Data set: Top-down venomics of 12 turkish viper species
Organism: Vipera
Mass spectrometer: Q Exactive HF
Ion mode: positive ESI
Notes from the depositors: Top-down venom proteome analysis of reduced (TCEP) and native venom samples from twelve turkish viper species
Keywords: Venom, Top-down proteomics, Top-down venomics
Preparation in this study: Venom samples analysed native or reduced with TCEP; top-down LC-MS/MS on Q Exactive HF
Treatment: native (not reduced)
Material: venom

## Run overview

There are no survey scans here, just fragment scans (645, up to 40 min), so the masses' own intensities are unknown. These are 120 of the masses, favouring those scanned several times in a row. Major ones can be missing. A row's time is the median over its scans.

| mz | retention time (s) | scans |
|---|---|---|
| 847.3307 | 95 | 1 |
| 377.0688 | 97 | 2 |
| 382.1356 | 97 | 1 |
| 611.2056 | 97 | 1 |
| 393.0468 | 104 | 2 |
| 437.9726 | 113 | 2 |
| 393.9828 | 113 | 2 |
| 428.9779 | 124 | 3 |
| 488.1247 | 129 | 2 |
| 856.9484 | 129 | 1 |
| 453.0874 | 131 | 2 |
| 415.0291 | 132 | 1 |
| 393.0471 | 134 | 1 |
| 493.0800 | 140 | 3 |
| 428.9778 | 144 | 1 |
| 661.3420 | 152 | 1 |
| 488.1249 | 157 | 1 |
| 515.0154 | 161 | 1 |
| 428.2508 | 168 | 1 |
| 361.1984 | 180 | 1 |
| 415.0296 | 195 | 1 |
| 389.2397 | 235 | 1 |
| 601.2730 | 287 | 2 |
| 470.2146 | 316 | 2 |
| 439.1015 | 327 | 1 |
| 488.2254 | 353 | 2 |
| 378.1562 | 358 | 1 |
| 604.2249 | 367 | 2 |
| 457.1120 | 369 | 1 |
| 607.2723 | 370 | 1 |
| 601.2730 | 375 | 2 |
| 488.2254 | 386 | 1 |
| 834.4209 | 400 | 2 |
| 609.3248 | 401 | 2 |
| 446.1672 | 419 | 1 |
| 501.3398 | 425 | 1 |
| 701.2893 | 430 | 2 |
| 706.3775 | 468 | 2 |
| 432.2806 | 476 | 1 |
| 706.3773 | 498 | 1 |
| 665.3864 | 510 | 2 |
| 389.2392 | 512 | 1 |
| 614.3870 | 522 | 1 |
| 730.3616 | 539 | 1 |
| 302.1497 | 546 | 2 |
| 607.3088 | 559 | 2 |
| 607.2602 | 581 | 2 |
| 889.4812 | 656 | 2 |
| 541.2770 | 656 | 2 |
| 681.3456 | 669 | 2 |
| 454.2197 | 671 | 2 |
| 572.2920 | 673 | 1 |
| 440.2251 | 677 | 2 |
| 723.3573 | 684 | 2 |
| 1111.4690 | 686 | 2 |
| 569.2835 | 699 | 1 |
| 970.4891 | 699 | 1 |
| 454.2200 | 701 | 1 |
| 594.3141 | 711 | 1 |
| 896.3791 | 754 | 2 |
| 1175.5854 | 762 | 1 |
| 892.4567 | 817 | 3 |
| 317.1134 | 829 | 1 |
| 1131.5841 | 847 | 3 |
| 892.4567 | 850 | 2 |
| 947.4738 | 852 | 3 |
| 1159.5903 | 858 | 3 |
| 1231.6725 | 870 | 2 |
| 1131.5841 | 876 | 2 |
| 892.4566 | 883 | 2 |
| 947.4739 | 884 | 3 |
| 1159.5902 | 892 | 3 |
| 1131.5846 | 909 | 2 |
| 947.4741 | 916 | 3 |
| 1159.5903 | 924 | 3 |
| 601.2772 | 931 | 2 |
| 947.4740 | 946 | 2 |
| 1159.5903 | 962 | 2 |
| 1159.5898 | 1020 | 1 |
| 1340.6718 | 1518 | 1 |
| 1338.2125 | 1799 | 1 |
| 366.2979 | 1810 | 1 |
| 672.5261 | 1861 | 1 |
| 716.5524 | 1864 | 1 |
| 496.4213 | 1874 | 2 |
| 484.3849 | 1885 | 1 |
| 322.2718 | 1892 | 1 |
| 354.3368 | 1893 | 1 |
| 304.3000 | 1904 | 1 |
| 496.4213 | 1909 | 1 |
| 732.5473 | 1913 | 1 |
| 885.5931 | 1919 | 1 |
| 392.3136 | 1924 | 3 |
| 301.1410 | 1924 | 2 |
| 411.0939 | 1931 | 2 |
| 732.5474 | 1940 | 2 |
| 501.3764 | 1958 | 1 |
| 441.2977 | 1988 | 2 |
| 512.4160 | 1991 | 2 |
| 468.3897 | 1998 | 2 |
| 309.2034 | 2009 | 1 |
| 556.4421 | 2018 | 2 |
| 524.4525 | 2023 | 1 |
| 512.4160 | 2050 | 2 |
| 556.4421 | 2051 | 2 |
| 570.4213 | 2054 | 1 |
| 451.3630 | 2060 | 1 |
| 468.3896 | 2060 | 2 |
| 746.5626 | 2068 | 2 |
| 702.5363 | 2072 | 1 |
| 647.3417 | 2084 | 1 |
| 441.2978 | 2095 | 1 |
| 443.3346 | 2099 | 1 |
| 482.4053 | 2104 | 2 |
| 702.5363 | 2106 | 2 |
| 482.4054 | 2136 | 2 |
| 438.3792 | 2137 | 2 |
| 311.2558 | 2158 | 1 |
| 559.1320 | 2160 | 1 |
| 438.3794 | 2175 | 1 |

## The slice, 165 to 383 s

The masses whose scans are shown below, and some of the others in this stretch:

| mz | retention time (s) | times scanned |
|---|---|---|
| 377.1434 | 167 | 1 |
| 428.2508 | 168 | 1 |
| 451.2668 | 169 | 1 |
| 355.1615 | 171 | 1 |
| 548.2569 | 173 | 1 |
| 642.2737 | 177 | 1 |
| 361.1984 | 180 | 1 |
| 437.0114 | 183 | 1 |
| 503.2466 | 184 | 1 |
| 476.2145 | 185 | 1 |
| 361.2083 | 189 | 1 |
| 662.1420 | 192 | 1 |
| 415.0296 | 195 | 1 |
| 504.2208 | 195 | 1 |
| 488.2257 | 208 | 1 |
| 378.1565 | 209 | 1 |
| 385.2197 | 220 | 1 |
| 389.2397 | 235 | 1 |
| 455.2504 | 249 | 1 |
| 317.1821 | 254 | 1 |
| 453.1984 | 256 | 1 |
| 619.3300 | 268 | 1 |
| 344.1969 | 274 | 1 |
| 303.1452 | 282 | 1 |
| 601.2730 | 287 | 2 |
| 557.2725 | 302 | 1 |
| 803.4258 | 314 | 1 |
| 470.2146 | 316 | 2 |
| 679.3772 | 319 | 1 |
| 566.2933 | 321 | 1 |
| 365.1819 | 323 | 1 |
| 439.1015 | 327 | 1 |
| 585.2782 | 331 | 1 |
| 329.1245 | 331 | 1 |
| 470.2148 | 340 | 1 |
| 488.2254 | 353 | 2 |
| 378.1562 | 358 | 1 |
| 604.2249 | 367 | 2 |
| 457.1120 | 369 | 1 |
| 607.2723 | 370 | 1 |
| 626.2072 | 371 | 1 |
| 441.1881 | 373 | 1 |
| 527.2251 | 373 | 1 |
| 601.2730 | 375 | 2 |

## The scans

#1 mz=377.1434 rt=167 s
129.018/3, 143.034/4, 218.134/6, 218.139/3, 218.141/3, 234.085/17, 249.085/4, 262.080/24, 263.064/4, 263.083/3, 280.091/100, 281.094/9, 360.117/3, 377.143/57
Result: Likely formula C15H22N4O6 ([M+Na]+, ion C15H22N4NaO6+). Estimated probability 0.98. Class: Polypeptides.
Peak formulas, by exact mass: 377.143 C15H22N4NaO6+ (precursor); 280.091 C10H15N3NaO5+; 263.064 C10H12N2NaO5+; 262.080 C10H13N3NaO4+; 234.085 C9H13N3NaO3+
Chance of each structure for C15H22N4O6 [M+Na]+: NC(=O)CCC(NC(=O)C1CCC(=O)N1)C(=O)N1CCCC1C(=O)O (in silico) (19%); something else (81%)

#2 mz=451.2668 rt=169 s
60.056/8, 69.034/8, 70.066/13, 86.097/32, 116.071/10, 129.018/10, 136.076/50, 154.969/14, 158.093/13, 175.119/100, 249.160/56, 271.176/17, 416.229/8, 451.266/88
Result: Likely formula C21H34N6O5 ([M+H]+, ion C21H35N6O5+). Estimated probability 0.97. Class: Polypeptides.
Peak formulas, by exact mass: 451.266 C21H35N6O5+ (precursor); 416.229 C21H30N5O4+; 271.176 C12H23N4O3+; 249.160 C14H21N2O2+; 175.119 C6H15N4O2+; 158.093 C6H12N3O2+; 136.076 C8H10NO+; 129.018 C5H5O4+; 116.071 C5H10NO2+; 86.097 C5H12N+; 70.066 C4H8N+; 69.034 C4H5O+
Chance of each structure for C21H34N6O5 [M+H]+: tyrosylleucylarginine, CC(C)CC(NC(=O)C(N)Cc1ccc(O)cc1)C(=O)NC(CCCN=C(N)N)C(=O)O (8%); tyrosylisoleucylarginine, CCC(C)C(NC(=O)C(N)Cc1ccc(O)cc1)C(=O)NC(CCCN=C(N)N)C(=O)O (5%); something else (87%)

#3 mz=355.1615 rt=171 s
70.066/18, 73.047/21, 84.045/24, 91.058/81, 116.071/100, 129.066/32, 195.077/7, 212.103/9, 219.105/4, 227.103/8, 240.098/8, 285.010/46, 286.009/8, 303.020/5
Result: Elutes with scan 1, and together they fit one molecule, C15H22N4O6, as [M+Na]+ there and [M+H]+ here. That would make the ion C15H23N4O6+.
Peak formulas, by exact mass: 240.098 C10H14N3O4+; 227.103 C10H15N2O4+; 212.103 C9H14N3O3+; 195.077 C9H11N2O3+; 129.066 C5H9N2O2+; 116.071 C5H10NO2+; 84.045 C4H6NO+; 70.066 C4H8N+
Chance of each structure for C15H22N4O6 [M+H]+: NC(=O)CCC(NC(=O)C1CCC(=O)N1)C(=O)N1CCCC1C(=O)O (in silico) (11%); something else (89%)

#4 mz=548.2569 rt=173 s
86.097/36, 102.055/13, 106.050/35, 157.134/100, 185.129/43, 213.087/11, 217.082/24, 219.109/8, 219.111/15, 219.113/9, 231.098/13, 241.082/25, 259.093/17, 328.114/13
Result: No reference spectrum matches. Ranked ion formulas (unconfirmed): C22H38N5O11+ 0.11. Small ions: 157.134 C8H17N2O+, 106.050 C3H8NO3+, 102.055 C4H8NO2+, 86.097 C5H12N+. Possible markers: 86.097 (leucine or isoleucine immonium).

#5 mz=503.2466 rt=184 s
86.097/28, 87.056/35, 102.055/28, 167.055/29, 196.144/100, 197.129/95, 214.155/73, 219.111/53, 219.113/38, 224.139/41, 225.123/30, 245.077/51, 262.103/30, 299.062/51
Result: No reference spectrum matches. Formula: undetermined. Small ions: 102.055 C4H8NO2+, 87.056 C3H7N2O+, 86.097 C5H12N+. Possible markers: 86.097 (leucine or isoleucine immonium).

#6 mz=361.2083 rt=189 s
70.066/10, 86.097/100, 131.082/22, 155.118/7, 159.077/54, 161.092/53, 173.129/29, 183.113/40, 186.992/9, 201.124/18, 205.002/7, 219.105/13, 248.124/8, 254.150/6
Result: Likely formula C15H28N4O6 ([M+H]+, ion C15H29N4O6+). Estimated probability 0.98. Class: Polypeptides.
Peak formulas, by exact mass: 254.150 C12H20N3O3+; 248.124 C9H18N3O5+; 201.124 C9H17N2O3+; 183.113 C9H15N2O2+; 173.129 C8H17N2O2+; 161.092 C6H13N2O3+; 159.077 C6H11N2O3+; 155.118 C8H15N2O+; 131.082 C5H11N2O2+; 86.097 C5H12N+; 70.066 C4H8N+
Chance of each structure for C15H28N4O6 [M+H]+: CC(C)CC(N)C(=O)NC(CO)C(=O)NC(C)C(=O)NC(C)C(=O)O (in silico) (5%); CCC(C)C(N)C(=O)NC(CO)C(=O)NC(C)C(=O)NC(C)C(=O)O (in silico) (5%); something else (90%)

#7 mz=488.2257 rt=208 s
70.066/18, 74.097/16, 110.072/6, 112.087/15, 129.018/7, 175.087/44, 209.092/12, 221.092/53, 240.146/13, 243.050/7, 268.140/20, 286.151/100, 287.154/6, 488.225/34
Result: Likely formula C22H29N7O6 ([M+H]+, ion C22H30N7O6+). Estimated probability 0.92.
Peak formulas, by exact mass: 488.225 C22H30N7O6+ (precursor); 286.151 C11H20N5O4+; 268.140 C11H18N5O3+; 240.146 C10H18N5O2+; 221.092 C11H13N2O3+; 209.092 C10H13N2O3+; 175.087 C10H11N2O+; 129.018 C5H5O4+; 112.087 C5H10N3+; 110.072 C5H8N3+; 74.097 C4H12N+; 70.066 C4H8N+
Chance of each structure for C22H29N7O6 [M+H]+: N=C(N)NCCCC(NC(=O)C1CCC(=O)N1)C(=O)NC(Cc1c[nH]c2ccc(O)cc12)C(=O)O (in silico) (21%); something else (79%)

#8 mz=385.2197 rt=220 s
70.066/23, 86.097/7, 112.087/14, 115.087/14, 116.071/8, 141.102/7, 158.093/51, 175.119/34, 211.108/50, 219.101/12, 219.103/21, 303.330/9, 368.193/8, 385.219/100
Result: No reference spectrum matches. Ranked ion formulas (unconfirmed): C16H29N6O5+ 0.41. Precursor loses NH3 to 368.193. Small ions: 158.093 C6H12N3O2+, 141.102 C7H13N2O+, 116.071 C5H10NO2+, 115.087 C5H11N2O+, 112.087 C5H10N3+, 86.097 C5H12N+.

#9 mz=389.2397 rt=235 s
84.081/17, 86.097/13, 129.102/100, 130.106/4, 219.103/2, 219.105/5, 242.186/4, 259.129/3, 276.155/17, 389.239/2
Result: Likely formula C17H32N4O6 ([M+H]+, ion C17H33N4O6+). This scan alone may not settle the call. Estimated probability 0.91.
Peak formulas, by exact mass: 389.239 C17H33N4O6+ (precursor); 276.155 C11H22N3O5+; 129.102 C6H13N2O+; 86.097 C5H12N+; 84.081 C5H10N+

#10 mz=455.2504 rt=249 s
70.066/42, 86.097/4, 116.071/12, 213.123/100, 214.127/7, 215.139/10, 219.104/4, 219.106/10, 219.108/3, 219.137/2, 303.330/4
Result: Likely formula C21H34N4O7 ([M+H]+, ion C21H35N4O7+). Estimated probability 0.98. Class: Polypeptides.
Peak formulas, by exact mass: 215.139 C10H19N2O3+; 213.123 C10H17N2O3+; 116.071 C5H10NO2+; 70.066 C4H8N+

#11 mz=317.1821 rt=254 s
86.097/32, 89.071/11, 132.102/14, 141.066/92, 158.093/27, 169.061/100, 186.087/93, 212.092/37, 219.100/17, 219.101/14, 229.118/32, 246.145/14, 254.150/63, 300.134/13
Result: Likely formula C13H24N4O5 ([M+H]+, ion C13H25N4O5+). Estimated probability 0.96. Class: Polypeptides.
Peak formulas, by exact mass: 254.150 C12H20N3O3+; 246.145 C10H20N3O4+; 229.118 C10H17N2O4+; 219.101 C11H13N3O2+•; 219.100 C11H13N3O2+•; 212.092 C10H14NO4+; 186.087 C7H12N3O3+; 169.061 C7H9N2O3+; 158.093 C6H12N3O2+; 141.066 C6H9N2O2+; 132.102 C6H14NO2+; 89.071 C3H9N2O+; 86.097 C5H12N+
Chance of each structure for C13H24N4O5 [M+H]+: Ala-Asn-Leu, CC(C)CC(NC(=O)C(CC(N)=O)NC(=O)C(C)N)C(=O)O (14%); Ala-Asn-Ile, CCC(C)C(NC(=O)C(CC(N)=O)NC(=O)C(C)N)C(=O)O (7%); something else (79%)

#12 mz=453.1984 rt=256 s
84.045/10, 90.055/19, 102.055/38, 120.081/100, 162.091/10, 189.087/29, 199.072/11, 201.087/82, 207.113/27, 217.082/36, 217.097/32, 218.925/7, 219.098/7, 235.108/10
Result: Likely formula C20H28N4O8 ([M+H]+, ion C20H29N4O8+). Estimated probability 1.00.
Peak formulas, by exact mass: 235.108 C12H15N2O3+; 219.098 C8H15N2O5+; 217.097 C12H13N2O2+; 217.082 C8H13N2O5+; 207.113 C11H15N2O2+; 201.087 C8H13N2O4+; 199.072 C8H11N2O4+; 189.087 C7H13N2O4+; 162.091 C10H12NO+; 120.081 C8H10N+; 102.055 C4H8NO2+; 90.055 C3H8NO2+; 84.045 C4H6NO+
Chance of each structure for C20H28N4O8 [M+H]+: CC(NC(=O)C(CCC(=O)O)NC(=O)C(CO)NC(=O)C(N)Cc1ccccc1)C(=O)O (in silico) (15%); something else (85%)

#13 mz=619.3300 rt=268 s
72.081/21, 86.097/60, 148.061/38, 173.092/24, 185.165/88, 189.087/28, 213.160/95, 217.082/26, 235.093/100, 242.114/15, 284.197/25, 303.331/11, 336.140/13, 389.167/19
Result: Likely formula C26H46N6O11 ([M+H]+, ion C26H47N6O11+). Estimated probability 0.99.
Peak formulas, by exact mass: 389.167 C15H25N4O8+; 336.140 C12H22N3O8+; 284.197 C14H26N3O3+; 242.114 C10H16N3O4+; 235.093 C8H15N2O6+; 217.082 C8H13N2O5+; 213.160 C11H21N2O2+; 189.087 C7H13N2O4+; 185.165 C10H21N2O+; 173.092 C7H13N2O3+; 148.061 C5H10NO4+; 86.097 C5H12N+; 72.081 C4H10N+

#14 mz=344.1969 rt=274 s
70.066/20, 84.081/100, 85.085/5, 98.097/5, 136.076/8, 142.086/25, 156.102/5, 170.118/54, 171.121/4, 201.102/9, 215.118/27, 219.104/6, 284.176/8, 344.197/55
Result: Likely formula C19H25N3O3 ([M+H]+, ion C19H26N3O3+). Estimated probability 0.91.
Peak formulas, by exact mass: 344.197 C19H26N3O3+ (precursor); 284.176 C17H22N3O+; 215.118 C13H15N2O+; 201.102 C12H13N2O+; 170.118 C9H16NO2+; 156.102 C8H14NO2+; 142.086 C7H12NO2+; 136.076 C8H10NO+; 98.097 C6H12N+; 84.081 C5H10N+; 70.066 C4H8N+

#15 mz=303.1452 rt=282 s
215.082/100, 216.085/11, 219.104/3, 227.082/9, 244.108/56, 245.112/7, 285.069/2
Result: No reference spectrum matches. Ranked ion formulas (unconfirmed): C15H19N4O3+ 0.86. The first would be C15H18N4O3 as [M+H]+. If C15H19N4O3+: fragments: 244.108 C13H14N3O2+, 227.082 C13H11N2O2+, 215.082 C12H11N2O2+.

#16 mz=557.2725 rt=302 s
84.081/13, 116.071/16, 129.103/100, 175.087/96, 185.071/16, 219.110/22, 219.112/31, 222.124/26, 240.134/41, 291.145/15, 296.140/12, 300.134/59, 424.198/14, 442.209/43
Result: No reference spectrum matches. Formula: undetermined. Small ions: 129.103 C6H13N2O+, 116.071 C5H10NO2+.

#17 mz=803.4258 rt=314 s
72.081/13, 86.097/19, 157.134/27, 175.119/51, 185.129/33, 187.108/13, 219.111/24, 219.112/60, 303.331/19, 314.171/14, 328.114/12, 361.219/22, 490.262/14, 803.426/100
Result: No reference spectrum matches. Formula: undetermined. Small ions: 157.134 C8H17N2O+, 86.097 C5H12N+. Possible markers: 86.097 (leucine or isoleucine immonium).

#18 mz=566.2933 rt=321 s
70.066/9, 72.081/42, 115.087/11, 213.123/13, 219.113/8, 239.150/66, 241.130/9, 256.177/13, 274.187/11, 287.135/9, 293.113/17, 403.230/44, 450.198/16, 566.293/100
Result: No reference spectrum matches. Formula: undetermined. Small ions: 115.087 C5H11N2O+.

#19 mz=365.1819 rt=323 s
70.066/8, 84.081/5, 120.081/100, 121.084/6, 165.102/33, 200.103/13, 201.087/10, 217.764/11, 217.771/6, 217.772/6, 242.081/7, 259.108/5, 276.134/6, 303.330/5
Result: [M+H]+ of C17H24N4O5; a weak lead is Phe-Gln-Ala, CC(NC(=O)C(CCC(N)=O)NC(=O)C(N)Cc1ccccc1)C(=O)O or something close to it. Estimated probability 0.67.
Peak formulas, by exact mass: 276.134 C14H18N3O3+; 259.108 C14H15N2O3+; 242.081 C14H12NO3+; 201.087 C8H13N2O4+; 200.103 C8H14N3O3+; 165.102 C9H13N2O+; 120.081 C8H10N+; 84.081 C5H10N+; 70.066 C4H8N+

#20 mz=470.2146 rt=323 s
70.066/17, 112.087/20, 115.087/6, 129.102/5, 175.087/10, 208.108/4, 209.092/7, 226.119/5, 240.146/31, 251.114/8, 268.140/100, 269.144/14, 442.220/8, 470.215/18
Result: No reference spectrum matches. Ranked ion formulas (unconfirmed): C22H28N7O5+ 0.09. Small ions: 115.087 C5H11N2O+, 112.087 C5H10N3+.

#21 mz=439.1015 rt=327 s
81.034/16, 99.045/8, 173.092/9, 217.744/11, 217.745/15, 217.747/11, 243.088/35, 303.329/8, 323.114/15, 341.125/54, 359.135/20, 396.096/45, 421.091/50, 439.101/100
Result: Likely formula C17H19N4O8P ([M+H]+, ion C17H20N4O8P+). Estimated probability 0.85.
Peak formulas, by exact mass: 439.101 C17H20N4O8P+ (precursor); 421.091 C17H18N4O7P+; 396.096 C16H19N3O7P+; 359.135 C17H19N4O5+; 341.125 C17H17N4O4+; 243.088 C12H11N4O2+; 173.092 C7H13N2O3+; 99.045 C5H7O2+; 81.034 C5H5O+
Chance of each structure for C17H19N4O8P [M+H]+: Cc1cc2nc3c(O)nc(=O)nc-3n(CC(O)C(O)C3COP(=O)(O)O3)c2cc1C (14%); something else (86%)

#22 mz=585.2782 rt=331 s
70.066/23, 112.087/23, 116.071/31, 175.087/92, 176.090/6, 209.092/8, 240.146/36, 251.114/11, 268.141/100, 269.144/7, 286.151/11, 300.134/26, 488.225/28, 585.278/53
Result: Likely formula C27H36N8O7 ([M+H]+, ion C27H37N8O7+). Estimated probability 0.97. Class: Polypeptides.
Peak formulas, by exact mass: 585.278 C27H37N8O7+ (precursor); 488.225 C22H30N7O6+; 300.134 C16H18N3O3+; 286.151 C11H20N5O4+; 268.141 C11H18N5O3+; 251.114 C11H15N4O3+; 240.146 C10H18N5O2+; 209.092 C10H13N2O3+; 175.087 C10H11N2O+; 116.071 C5H10NO2+; 112.087 C5H10N3+; 70.066 C4H8N+
Chance of each structure for C27H36N8O7 [M+H]+: N=C(N)NCCCC(NC(=O)C1CCC(=O)N1)C(=O)NC(Cc1c[nH]c2ccc(O)cc12)C(=O)N1CCCC1C(=O)O (in silico) (21%); something else (79%)

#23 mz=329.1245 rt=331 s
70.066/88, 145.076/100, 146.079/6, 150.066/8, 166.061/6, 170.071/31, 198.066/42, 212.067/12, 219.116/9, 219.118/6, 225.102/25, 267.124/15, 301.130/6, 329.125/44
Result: Likely formula C16H16N4O4 ([M+H]+, ion C16H17N4O4+). Estimated probability 0.73.
Peak formulas, by exact mass: 329.125 C16H17N4O4+ (precursor); 301.130 C15H17N4O3+; 267.124 C15H15N4O+; 225.102 C14H13N2O+; 212.067 C8H10N3O4+; 198.066 C11H8N3O+; 170.071 C10H8N3+; 166.061 C7H8N3O2+; 150.066 C7H8N3O+; 145.076 C9H9N2+; 70.066 C4H8N+

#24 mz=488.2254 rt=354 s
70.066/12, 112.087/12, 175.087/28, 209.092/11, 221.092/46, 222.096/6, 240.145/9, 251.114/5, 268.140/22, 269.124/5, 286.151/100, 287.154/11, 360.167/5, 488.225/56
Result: Likely formula C22H29N7O6 ([M+H]+, ion C22H30N7O6+). Estimated probability 0.94.
Peak formulas, by exact mass: 488.225 C22H30N7O6+ (precursor); 360.167 C17H22N5O4+; 286.151 C11H20N5O4+; 269.124 C11H17N4O4+; 268.140 C11H18N5O3+; 251.114 C11H15N4O3+; 221.092 C11H13N2O3+; 209.092 C10H13N2O3+; 175.087 C10H11N2O+; 112.087 C5H10N3+; 70.066 C4H8N+
Chance of each structure for C22H29N7O6 [M+H]+: N=C(N)NCCCC(NC(=O)C1CCC(=O)N1)C(=O)NC(Cc1c[nH]c2ccc(O)cc12)C(=O)O (in silico) (21%); something else (79%)

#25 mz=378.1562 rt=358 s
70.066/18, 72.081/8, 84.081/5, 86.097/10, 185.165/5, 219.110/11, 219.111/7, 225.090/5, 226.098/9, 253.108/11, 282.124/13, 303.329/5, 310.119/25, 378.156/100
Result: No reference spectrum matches. Formula: undetermined. Small ions: 86.097 C5H12N+, 84.081 C5H10N+. Possible markers: 86.097 (leucine or isoleucine immonium), 84.081 (lysine or pipecolate immonium).

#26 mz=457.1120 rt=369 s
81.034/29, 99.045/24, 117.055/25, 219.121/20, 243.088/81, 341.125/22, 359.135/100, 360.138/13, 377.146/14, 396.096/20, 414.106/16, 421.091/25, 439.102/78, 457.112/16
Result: C17H21N4O9P, [M+H]+: flavin mononucleotide or an isomer (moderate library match). C(OP(=O)(O)O)C(O)C(O)C(O)Cn1c2nc(=O)[nH]c(=O)c-2nc2cc(C)c(C)cc21. (Nucleosides, nucleotides, and analogues / Flavin nucleotides).
Peak formulas, by exact mass: 457.112 C17H22N4O9P+ (precursor); 439.102 C17H20N4O8P+; 421.091 C17H18N4O7P+; 414.106 C16H21N3O8P+; 396.096 C16H19N3O7P+; 377.146 C17H21N4O6+; 359.135 C17H19N4O5+; 243.088 C12H11N4O2+; 117.055 C5H9O3+; 99.045 C5H7O2+; 81.034 C5H5O+

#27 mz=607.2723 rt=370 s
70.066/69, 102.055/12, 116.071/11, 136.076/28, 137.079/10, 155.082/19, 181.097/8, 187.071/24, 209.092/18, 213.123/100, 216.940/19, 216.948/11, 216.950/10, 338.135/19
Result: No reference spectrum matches. Formula: undetermined. Small ions: 155.082 C7H11N2O2+, 136.076 C8H10NO+, 116.071 C5H10NO2+, 102.055 C4H8NO2+. Possible markers: 136.076 (tyrosine immonium).

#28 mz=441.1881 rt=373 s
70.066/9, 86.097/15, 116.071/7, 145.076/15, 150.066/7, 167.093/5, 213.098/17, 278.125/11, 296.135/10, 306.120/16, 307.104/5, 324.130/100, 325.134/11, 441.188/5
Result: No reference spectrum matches. Ranked ion formulas (unconfirmed): C21H25N6O5+ 0.33. Small ions: 167.093 C7H11N4O+, 145.076 C9H9N2+, 116.071 C5H10NO2+, 86.097 C5H12N+. Possible markers: 86.097 (leucine or isoleucine immonium).

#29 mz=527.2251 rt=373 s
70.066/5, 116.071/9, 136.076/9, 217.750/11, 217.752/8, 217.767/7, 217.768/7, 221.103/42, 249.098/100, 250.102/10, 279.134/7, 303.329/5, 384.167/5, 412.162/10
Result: Likely formula C25H30N6O7 ([M+H]+, ion C25H31N6O7+). Estimated probability 0.97. Class: Polypeptides.
Peak formulas, by exact mass: 412.162 C20H22N5O5+; 384.167 C19H22N5O4+; 279.134 C14H19N2O4+; 249.098 C11H13N4O3+; 221.103 C10H13N4O2+; 136.076 C8H10NO+; 116.071 C5H10NO2+; 70.066 C4H8N+
Chance of each structure for C25H30N6O7 [M+H]+: O=C1CCC(C(=O)NC(Cc2cnc[nH]2)C(=O)NC(Cc2ccc(O)cc2)C(=O)N2CCCC2C(=O)O)N1 (in silico) (21%); something else (79%)

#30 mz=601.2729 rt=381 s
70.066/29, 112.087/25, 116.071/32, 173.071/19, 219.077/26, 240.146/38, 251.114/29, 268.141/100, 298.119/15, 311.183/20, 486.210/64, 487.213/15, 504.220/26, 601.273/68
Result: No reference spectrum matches. Formula: undetermined. Small ions: 116.071 C5H10NO2+, 112.087 C5H10N3+.

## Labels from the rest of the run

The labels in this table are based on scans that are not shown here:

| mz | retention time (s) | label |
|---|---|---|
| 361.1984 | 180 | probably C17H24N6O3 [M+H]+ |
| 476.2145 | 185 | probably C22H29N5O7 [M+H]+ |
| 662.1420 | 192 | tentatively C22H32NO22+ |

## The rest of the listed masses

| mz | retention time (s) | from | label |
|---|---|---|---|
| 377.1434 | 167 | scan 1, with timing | probably [M+Na]+ of the molecule that gives 355.1615 (C15H22N4O6) |
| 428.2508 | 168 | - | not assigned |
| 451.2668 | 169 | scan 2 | probably C21H34N6O5 [M+H]+ |
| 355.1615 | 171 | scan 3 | probably C15H22N4O6 [M+H]+ |
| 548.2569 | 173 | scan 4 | not assigned |
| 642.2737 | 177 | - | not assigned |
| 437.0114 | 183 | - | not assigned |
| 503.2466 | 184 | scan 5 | not assigned |
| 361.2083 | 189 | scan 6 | probably C15H28N4O6 [M+H]+ |
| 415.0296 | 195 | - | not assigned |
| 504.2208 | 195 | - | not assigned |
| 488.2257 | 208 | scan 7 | probably C22H29N7O6 [M+H]+ |
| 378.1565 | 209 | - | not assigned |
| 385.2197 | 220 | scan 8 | not assigned |
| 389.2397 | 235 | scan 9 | probably C17H32N4O6 [M+H]+ |
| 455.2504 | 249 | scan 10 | probably C21H34N4O7 [M+H]+ |
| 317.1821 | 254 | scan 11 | probably C13H24N4O5 [M+H]+ |
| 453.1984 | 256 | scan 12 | probably C20H28N4O8 [M+H]+ |
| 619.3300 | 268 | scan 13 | probably C26H46N6O11 [M+H]+ |
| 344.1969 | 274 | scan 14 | probably C19H25N3O3 [M+H]+ |
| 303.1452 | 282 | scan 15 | not assigned |
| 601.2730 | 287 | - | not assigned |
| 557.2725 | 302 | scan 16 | not assigned |
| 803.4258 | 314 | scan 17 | not assigned |
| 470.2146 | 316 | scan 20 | not assigned |
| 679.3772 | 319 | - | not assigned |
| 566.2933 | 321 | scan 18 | not assigned |
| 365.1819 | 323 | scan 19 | tentatively Phe-Gln-Ala or an isomer, C17H24N4O5 [M+H]+ |
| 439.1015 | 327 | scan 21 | probably C17H19N4O8P [M+H]+ |
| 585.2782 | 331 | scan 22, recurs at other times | probably C27H36N8O7 [M+H]+ (perhaps background, or a peak's tail) |
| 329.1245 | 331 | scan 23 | probably C16H16N4O4 [M+H]+ |
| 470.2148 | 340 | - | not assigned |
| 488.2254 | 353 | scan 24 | probably C22H29N7O6 [M+H]+ |
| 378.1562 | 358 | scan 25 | not assigned |
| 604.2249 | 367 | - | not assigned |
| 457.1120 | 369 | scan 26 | tentatively flavin mononucleotide or an isomer, C17H21N4O9P [M+H]+ |
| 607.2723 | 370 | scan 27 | not assigned |
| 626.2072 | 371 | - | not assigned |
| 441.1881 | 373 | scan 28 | not assigned |
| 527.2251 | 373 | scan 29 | probably C25H30N6O7 [M+H]+ |
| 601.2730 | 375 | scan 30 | not assigned |

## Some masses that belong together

- At 171 s, 2 masses probably come from one molecule, C15H22N4O6: 355.1615 [M+H]+ and 377.1434 [M+Na]+.